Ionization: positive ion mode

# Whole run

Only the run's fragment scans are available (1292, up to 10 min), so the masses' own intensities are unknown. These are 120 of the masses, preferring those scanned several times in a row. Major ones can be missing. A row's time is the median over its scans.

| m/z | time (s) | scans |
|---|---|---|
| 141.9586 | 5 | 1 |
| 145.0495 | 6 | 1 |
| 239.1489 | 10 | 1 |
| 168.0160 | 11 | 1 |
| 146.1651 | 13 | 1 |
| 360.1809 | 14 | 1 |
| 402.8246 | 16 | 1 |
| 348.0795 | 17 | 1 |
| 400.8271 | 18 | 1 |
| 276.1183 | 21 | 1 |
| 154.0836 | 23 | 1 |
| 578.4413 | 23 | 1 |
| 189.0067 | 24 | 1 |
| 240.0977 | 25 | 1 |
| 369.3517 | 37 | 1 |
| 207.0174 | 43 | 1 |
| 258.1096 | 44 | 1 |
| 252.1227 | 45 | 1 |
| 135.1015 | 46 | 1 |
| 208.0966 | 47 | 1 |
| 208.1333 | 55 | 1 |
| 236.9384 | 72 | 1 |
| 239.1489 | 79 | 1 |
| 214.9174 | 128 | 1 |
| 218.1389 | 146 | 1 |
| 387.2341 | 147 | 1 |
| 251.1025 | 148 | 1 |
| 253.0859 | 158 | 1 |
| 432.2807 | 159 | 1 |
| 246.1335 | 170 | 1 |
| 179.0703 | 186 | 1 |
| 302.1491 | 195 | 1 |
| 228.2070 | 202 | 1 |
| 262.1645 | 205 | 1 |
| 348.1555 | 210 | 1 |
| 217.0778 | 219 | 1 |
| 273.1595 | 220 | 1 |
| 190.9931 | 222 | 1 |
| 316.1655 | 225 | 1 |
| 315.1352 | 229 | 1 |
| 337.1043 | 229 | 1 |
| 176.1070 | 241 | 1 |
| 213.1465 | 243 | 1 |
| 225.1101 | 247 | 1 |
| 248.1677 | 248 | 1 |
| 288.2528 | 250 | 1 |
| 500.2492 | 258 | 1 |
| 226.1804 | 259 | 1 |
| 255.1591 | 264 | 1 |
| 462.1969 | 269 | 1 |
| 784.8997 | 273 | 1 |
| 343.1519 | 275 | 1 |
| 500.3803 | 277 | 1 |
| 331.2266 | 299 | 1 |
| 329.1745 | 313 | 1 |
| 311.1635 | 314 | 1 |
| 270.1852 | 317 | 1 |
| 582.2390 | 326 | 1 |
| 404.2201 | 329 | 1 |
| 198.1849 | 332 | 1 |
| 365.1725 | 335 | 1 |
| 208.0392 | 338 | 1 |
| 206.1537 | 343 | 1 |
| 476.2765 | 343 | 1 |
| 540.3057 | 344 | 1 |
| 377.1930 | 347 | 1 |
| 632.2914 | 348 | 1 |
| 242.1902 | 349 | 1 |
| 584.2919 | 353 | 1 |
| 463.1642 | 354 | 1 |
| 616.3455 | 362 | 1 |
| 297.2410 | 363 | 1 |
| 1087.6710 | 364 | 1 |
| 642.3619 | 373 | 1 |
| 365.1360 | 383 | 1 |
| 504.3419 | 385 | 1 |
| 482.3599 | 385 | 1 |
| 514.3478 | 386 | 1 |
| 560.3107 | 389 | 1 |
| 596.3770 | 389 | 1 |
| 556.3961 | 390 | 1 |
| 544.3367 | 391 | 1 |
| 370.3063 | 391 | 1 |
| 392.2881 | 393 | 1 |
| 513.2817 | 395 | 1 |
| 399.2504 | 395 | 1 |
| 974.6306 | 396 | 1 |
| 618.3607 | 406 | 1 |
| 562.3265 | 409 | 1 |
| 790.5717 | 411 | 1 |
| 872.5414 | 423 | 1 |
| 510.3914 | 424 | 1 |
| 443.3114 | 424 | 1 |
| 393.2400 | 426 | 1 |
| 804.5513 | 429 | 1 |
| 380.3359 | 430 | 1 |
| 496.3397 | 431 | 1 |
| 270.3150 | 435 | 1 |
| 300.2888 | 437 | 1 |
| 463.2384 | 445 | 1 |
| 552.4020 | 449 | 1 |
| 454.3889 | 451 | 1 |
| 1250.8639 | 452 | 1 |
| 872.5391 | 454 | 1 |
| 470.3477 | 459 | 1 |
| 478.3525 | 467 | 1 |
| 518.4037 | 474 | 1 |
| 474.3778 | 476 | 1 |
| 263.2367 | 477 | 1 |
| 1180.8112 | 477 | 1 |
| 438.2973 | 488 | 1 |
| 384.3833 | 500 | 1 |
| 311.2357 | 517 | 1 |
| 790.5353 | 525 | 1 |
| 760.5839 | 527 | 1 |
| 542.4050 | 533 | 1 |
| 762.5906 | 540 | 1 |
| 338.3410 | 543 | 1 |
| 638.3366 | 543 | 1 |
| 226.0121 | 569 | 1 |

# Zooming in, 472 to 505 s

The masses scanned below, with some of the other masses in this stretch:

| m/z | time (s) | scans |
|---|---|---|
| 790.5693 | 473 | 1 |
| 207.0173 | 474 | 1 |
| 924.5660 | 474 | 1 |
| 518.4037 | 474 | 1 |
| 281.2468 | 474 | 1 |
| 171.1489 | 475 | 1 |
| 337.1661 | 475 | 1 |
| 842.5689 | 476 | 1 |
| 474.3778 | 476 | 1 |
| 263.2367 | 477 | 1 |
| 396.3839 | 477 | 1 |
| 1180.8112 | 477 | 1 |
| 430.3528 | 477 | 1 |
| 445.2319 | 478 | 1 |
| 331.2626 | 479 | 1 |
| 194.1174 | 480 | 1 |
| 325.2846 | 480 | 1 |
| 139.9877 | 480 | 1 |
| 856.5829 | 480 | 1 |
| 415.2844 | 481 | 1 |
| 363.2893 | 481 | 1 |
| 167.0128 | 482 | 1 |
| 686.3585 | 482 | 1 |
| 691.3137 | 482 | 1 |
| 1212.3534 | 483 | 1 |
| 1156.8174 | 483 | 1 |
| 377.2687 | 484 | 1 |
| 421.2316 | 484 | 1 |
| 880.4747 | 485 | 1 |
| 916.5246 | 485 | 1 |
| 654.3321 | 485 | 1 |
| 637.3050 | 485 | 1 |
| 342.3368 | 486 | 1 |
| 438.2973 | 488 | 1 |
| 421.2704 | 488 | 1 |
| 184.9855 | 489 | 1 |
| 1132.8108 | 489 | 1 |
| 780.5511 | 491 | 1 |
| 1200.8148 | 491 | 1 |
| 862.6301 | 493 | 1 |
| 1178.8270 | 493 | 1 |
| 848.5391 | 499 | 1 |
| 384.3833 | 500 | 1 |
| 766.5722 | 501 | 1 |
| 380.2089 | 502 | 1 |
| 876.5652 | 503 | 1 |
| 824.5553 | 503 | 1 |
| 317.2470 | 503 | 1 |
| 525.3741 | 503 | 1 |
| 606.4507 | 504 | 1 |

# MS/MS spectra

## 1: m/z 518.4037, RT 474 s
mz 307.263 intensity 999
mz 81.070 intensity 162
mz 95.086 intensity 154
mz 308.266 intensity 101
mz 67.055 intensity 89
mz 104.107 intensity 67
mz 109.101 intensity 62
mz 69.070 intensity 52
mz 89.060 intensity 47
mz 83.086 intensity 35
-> Likely formula C28H52O7 ([M+NH4]+, ion C28H56NO7+). Much of the strong signal is not assigned to this ion.

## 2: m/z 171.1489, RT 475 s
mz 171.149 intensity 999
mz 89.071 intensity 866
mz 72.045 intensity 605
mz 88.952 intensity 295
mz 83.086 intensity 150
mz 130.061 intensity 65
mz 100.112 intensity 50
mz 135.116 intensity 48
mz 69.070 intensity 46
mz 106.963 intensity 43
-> Tentatively 3-Cyclohexyl-1,1-dimethylurea, CN(C)C(=O)NC1CCCCC1 (C9H18N2O, [M+H]+).
Peak formulas, by exact mass:
- m/z 69.070 C5H9+
- m/z 72.045 C3H6NO+ (C6H13N lost)
- m/z 83.086 C6H11+ (C3H8N2O lost)
- m/z 89.071 C3H9N2O+ (C6H10 lost)
- m/z 100.112 C6H14N+ (C3H5NO lost)
- m/z 171.149 precursor
Possible structures for C9H18N2O [M+H]+ (probability):
- 3-Cyclohexyl-1,1-dimethylurea, CN(C)C(=O)NC1CCCCC1, p=0.55
- something else, p=0.45

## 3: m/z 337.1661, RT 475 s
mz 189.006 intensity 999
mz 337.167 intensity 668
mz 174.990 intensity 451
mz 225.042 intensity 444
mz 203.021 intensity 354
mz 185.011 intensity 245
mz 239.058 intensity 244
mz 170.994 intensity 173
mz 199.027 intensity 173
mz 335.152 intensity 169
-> Reads as metal adduct ion.

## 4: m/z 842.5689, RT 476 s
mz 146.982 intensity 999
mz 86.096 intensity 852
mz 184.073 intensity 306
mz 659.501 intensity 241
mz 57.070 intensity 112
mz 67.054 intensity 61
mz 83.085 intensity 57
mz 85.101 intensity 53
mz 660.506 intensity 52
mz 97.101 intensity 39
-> Likely formula C47H82NO8P ([M+Na]+, ion C47H82NNaO8P+). Likely class: Glycerophospholipids.
Peak formulas, by exact mass:
- m/z 57.070 C4H9+
- m/z 67.054 C5H7+
- m/z 83.085 C6H11+
- m/z 85.101 C6H13+
- m/z 86.096 C5H12N+
- m/z 146.982 C2H5NaO4P+

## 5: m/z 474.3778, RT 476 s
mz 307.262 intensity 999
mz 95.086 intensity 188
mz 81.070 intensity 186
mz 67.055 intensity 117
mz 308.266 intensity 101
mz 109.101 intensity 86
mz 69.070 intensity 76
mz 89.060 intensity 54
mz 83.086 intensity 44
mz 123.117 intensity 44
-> Likely formula C26H48O6 ([M+NH4]+, ion C26H52NO6+). Much of the strong signal is not assigned to this ion.

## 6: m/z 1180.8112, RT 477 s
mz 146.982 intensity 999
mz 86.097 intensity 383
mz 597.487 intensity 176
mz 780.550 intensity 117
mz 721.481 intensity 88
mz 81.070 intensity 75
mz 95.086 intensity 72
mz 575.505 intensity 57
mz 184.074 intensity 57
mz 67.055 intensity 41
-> Small ions: 95.086 C7H11+, 86.097 C5H12N+, 81.070 C6H9+. No confident formula. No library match.

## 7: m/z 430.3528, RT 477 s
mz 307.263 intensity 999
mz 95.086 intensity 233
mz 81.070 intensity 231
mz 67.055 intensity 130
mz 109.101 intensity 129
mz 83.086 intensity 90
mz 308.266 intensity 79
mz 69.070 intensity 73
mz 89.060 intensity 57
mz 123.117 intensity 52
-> The ion is C24H48NO5+. Much of the strong signal is not assigned to this ion.

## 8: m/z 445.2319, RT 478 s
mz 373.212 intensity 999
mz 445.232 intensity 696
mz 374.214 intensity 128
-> Ion formula probably C20H39NaO7P+.
Peak formulas, by exact mass:
- m/z 373.212 C17H35NaO5P+ (C3H4O2 lost)
- m/z 445.232 precursor
Possible structures for C20H39O7P [M+Na]+ (probability):
- [hydroxy-(1-hydroxy-2-oxopropoxy)phosphoryl] heptadecanoate, CCCCCCCCCCCCCCCCC(=O)OP(=O)(O)OC(O)C(C)=O, p=0.10
- something else, p=0.90

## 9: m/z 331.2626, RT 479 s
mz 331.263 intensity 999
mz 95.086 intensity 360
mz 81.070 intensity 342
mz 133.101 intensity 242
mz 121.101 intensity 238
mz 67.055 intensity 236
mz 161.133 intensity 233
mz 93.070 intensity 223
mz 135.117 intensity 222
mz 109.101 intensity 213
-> Tentatively the lipid FA 22:4;O (C22H36O3, [M+H-H2O]+).
Peak formulas, by exact mass:
- m/z 67.055 C5H7+
- m/z 81.070 C6H9+
- m/z 93.070 C7H9+
- m/z 95.086 C7H11+
- m/z 109.101 C8H13+
- m/z 121.101 C9H13+
- m/z 133.101 C10H13+
- m/z 135.117 C10H15+
- m/z 161.133 C12H17+
- m/z 331.263 precursor

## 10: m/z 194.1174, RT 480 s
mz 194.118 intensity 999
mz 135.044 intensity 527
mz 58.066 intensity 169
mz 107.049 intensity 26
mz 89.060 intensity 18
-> Tentatively (4-carboxyphenyl)methyl-trimethylazanium, C[N+](C)(C)Cc1ccc(C(=O)O)cc1 (C11H16NO2, [M]+).
Peak formulas, by exact mass:
- m/z 58.066 C3H8N+
- m/z 107.049 C7H7O+ (C4H9NO lost)
- m/z 135.044 C8H7O2+ (C3H9N lost)
- m/z 194.118 precursor
Possible structures for C11H16NO2 [M]+ (probability):
- (4-carboxyphenyl)methyl-trimethylazanium, C[N+](C)(C)Cc1ccc(C(=O)O)cc1, p=0.58
- (3-carboxyphenyl)methyl-trimethylazanium, C[N+](C)(C)Cc1cccc(C(=O)O)c1, p=0.06
- something else, p=0.36

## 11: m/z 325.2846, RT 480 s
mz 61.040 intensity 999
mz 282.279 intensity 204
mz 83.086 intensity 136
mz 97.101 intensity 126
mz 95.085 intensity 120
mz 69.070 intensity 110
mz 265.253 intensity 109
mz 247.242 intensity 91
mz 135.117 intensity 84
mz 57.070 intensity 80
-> Tentatively N-carbamoyloctadec-9-enamide, CCCCCCCCC=CCCCCCCCC(=O)NC(N)=O or a related isomer (C19H36N2O2, [M+H]+). Likely class: Carboximidic acids and derivatives.
Peak formulas, by exact mass:
- m/z 57.070 C4H9+
- m/z 69.070 C5H9+
- m/z 83.086 C6H11+
- m/z 95.085 C7H11+
- m/z 97.101 C7H13+
- m/z 135.117 C10H15+
- m/z 247.242 C18H31+ (CH6N2O2 lost)
- m/z 265.253 C18H33O+ (CH4N2O lost)
- m/z 282.279 C18H36NO+ (HNCO lost)

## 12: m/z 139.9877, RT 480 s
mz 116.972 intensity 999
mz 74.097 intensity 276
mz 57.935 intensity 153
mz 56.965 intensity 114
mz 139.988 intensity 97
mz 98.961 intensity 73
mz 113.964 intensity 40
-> Reads as inorganic or metal-containing ion. This scan alone may not settle the call.

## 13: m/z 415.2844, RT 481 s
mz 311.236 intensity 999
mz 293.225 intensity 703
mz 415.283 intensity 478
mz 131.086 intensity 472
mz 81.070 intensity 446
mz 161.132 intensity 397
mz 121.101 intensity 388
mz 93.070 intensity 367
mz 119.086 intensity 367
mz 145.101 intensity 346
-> Ion formula probably C26H39O4+.
Peak formulas, by exact mass:
- m/z 81.070 C6H9+
- m/z 93.070 C7H9+
- m/z 119.086 C9H11+
- m/z 121.101 C9H13+
- m/z 131.086 C10H11+
- m/z 145.101 C11H13+
- m/z 161.132 C12H17+
- m/z 293.225 C22H29+
- m/z 311.236 C22H31O+
- m/z 415.283 precursor

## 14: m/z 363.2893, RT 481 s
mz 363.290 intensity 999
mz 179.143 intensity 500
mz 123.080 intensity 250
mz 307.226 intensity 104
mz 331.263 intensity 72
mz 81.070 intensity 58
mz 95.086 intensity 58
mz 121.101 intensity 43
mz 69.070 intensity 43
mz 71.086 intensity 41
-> Tentatively methyl 11-(3,4-dimethyl-5-pentylfuran-2-yl)undec-10-enoate, CCCCCc1oc(C=CCCCCCCCCC(=O)OC)c(C)c1C or a related isomer (C23H38O3, [M+H]+).
Peak formulas, by exact mass:
- m/z 69.070 C5H9+
- m/z 71.086 C5H11+
- m/z 81.070 C6H9+
- m/z 95.086 C7H11+
- m/z 121.101 C9H13+
- m/z 123.080 C8H11O+
- m/z 179.143 C12H19O+
- m/z 307.226 C19H31O3+ (C4H8 lost)
- m/z 331.263 C22H35O2+ (CH4O lost)
- m/z 363.290 precursor

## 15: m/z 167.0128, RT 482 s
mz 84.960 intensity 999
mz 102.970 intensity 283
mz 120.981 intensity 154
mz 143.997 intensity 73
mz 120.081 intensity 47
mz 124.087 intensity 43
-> Reads as inorganic or metal-containing ion.

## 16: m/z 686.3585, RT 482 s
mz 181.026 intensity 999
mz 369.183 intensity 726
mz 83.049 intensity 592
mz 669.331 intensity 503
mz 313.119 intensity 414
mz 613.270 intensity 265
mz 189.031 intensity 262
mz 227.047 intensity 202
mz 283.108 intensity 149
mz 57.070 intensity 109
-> Likely formula C34H54O9P2 ([M+NH4]+, ion C34H58NO9P2+).
Peak formulas, by exact mass:
- m/z 57.070 C4H9+
- m/z 83.049 C5H7O+
- m/z 181.026 C5H10O5P+
- m/z 189.031 C7H10O4P+
- m/z 227.047 C10H12O4P+
- m/z 283.108 C14H20O4P+
- m/z 313.119 C15H22O5P+
- m/z 369.183 C19H30O5P+
- m/z 613.270 C30H47O9P2+ (C4H11N lost)
- m/z 669.331 C34H55O9P2+ (NH3 lost)

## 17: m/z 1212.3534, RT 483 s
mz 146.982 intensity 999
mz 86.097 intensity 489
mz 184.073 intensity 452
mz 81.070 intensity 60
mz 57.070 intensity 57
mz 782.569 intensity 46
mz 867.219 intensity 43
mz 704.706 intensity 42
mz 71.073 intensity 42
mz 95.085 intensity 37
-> Small ions: 86.097 C5H12N+, 81.070 C6H9+, 57.070 C4H9+. No confident formula. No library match.

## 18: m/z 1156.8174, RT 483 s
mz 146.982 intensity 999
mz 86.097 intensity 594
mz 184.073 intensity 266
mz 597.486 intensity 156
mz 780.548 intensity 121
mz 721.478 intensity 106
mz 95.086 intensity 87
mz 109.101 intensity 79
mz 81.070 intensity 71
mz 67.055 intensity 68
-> Small ions: 109.101 C8H13+, 95.086 C7H11+, 86.097 C5H12N+, 81.070 C6H9+, 67.055 C5H7+. No confident formula. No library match.

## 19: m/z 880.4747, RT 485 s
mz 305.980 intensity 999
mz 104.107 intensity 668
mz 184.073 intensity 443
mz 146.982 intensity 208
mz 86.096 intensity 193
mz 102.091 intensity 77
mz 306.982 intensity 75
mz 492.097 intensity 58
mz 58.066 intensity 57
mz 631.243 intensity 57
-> Small ions: 104.107 C5H14NO+, 102.091 C5H12NO+, 86.096 C5H12N+, 58.066 C3H8N+. Often a marker: 104.107 (choline); isomers are possible. No confident formula. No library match.

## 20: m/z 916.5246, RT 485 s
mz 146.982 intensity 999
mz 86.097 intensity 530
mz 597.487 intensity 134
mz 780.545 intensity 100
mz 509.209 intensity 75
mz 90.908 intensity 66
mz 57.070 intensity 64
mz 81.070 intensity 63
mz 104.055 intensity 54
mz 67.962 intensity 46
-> Small ions: 86.097 C5H12N+, 81.070 C6H9+, 57.070 C4H9+. Often a marker: 86.097 (leucine or isoleucine immonium); isomers are possible. No confident formula. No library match.

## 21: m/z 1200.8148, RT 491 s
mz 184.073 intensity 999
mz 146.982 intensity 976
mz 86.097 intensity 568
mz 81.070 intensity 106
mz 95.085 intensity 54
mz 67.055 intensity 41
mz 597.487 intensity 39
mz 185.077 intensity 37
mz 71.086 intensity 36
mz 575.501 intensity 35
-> Small ions: 95.085 C7H11+, 86.097 C5H12N+, 81.070 C6H9+. No confident formula. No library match.

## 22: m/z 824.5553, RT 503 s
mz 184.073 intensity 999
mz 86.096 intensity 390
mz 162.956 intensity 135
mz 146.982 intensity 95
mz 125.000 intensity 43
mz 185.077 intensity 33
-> Ion formula probably C47H80NNaO7P+. This ion alone may not settle the call.
Peak formulas, by exact mass:
- m/z 86.096 C5H12N+
- m/z 146.982 C2H5NaO4P+

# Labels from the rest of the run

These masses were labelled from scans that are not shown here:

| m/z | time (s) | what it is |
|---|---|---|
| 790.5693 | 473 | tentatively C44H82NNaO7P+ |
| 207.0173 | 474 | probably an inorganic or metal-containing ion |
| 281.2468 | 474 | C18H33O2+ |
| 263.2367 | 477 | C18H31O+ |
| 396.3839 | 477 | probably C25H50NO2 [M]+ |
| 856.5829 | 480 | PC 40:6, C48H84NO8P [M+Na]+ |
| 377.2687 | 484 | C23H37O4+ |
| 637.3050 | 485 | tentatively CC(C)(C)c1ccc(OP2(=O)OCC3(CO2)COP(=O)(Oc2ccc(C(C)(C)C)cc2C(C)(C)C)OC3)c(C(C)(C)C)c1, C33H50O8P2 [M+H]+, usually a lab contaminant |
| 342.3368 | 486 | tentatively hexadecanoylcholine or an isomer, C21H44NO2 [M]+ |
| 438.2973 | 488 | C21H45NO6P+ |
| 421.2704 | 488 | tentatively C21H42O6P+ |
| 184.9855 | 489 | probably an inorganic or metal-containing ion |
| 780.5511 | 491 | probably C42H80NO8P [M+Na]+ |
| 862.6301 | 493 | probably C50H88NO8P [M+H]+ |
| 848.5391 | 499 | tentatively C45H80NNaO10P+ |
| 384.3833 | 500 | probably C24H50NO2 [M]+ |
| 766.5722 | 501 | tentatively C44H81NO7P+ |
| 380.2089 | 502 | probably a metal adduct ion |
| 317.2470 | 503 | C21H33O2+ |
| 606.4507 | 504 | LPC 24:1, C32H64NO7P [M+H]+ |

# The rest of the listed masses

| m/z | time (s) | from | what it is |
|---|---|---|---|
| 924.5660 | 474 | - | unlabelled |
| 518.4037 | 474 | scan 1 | probably C28H52O7 [M+NH4]+ (the spectrum may be mixed) |
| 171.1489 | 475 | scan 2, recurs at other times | tentatively 3-Cyclohexyl-1,1-dimethylurea, C9H18N2O [M+H]+ (perhaps background, or a peak's tail) |
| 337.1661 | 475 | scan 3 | probably a metal adduct ion |
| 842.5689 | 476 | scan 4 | probably C47H82NO8P [M+Na]+ |
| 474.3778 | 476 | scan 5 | probably C26H48O6 [M+NH4]+ (the spectrum may be mixed) |
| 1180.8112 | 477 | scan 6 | unlabelled |
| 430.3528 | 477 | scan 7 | probably C24H48NO5+ (the spectrum may be mixed) |
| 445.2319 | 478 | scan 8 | tentatively C20H39NaO7P+ |
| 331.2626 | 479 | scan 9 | tentatively FA 22:4;O, C22H36O3 [M+H-H2O]+ |
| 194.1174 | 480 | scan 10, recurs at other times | tentatively (4-carboxyphenyl)methyl-trimethylazanium, C11H16NO2 [M]+, usually a lab contaminant (perhaps background, or a peak's tail) |
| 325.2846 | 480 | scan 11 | tentatively N-carbamoyloctadec-9-enamide or an isomer, C19H36N2O2 [M+H]+ |
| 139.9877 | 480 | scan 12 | probably an inorganic or metal-containing ion |
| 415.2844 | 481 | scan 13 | tentatively C26H39O4+ |
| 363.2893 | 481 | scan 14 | tentatively methyl 11-(3,4-dimethyl-5-pentylfuran-2-yl)undec-10-enoate or an isomer, C23H38O3 [M+H]+ |
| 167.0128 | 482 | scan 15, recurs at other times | probably an inorganic or metal-containing ion (perhaps background, or a peak's tail) |
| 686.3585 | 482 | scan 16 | probably C34H54O9P2 [M+NH4]+ |
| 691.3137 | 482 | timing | probably [M+Na]+ of the molecule that gives 686.3585 (C34H54O9P2) |
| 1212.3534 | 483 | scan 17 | unlabelled |
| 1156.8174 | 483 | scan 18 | unlabelled |
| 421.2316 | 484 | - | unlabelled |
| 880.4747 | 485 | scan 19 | unlabelled |
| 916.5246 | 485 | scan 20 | unlabelled |
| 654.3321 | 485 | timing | probably [M+NH4]+ of the molecule that gives 637.3050 (C33H50O8P2), usually a lab contaminant |
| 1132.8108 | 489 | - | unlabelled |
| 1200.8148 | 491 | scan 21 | unlabelled |
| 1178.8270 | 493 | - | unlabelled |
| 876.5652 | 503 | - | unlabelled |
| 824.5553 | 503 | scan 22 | tentatively C47H80NNaO7P+ |
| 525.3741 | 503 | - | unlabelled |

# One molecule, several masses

- At 482 s, 2 masses probably come from one molecule, C34H54O9P2: 686.3585 [M+NH4]+ and 691.3137 [M+Na]+.
- At 485 s, 2 masses probably come from one molecule, tentatively CC(C)(C)c1ccc(OP2(=O)OCC3(CO2)COP(=O)(Oc2ccc(C(C)(C)C)cc2C(C)(C)C)OC3)c(C(C)(C)C)c1 (C33H50O8P2), usually a lab contaminant: 637.3050 [M+H]+ and 654.3321 [M+NH4]+.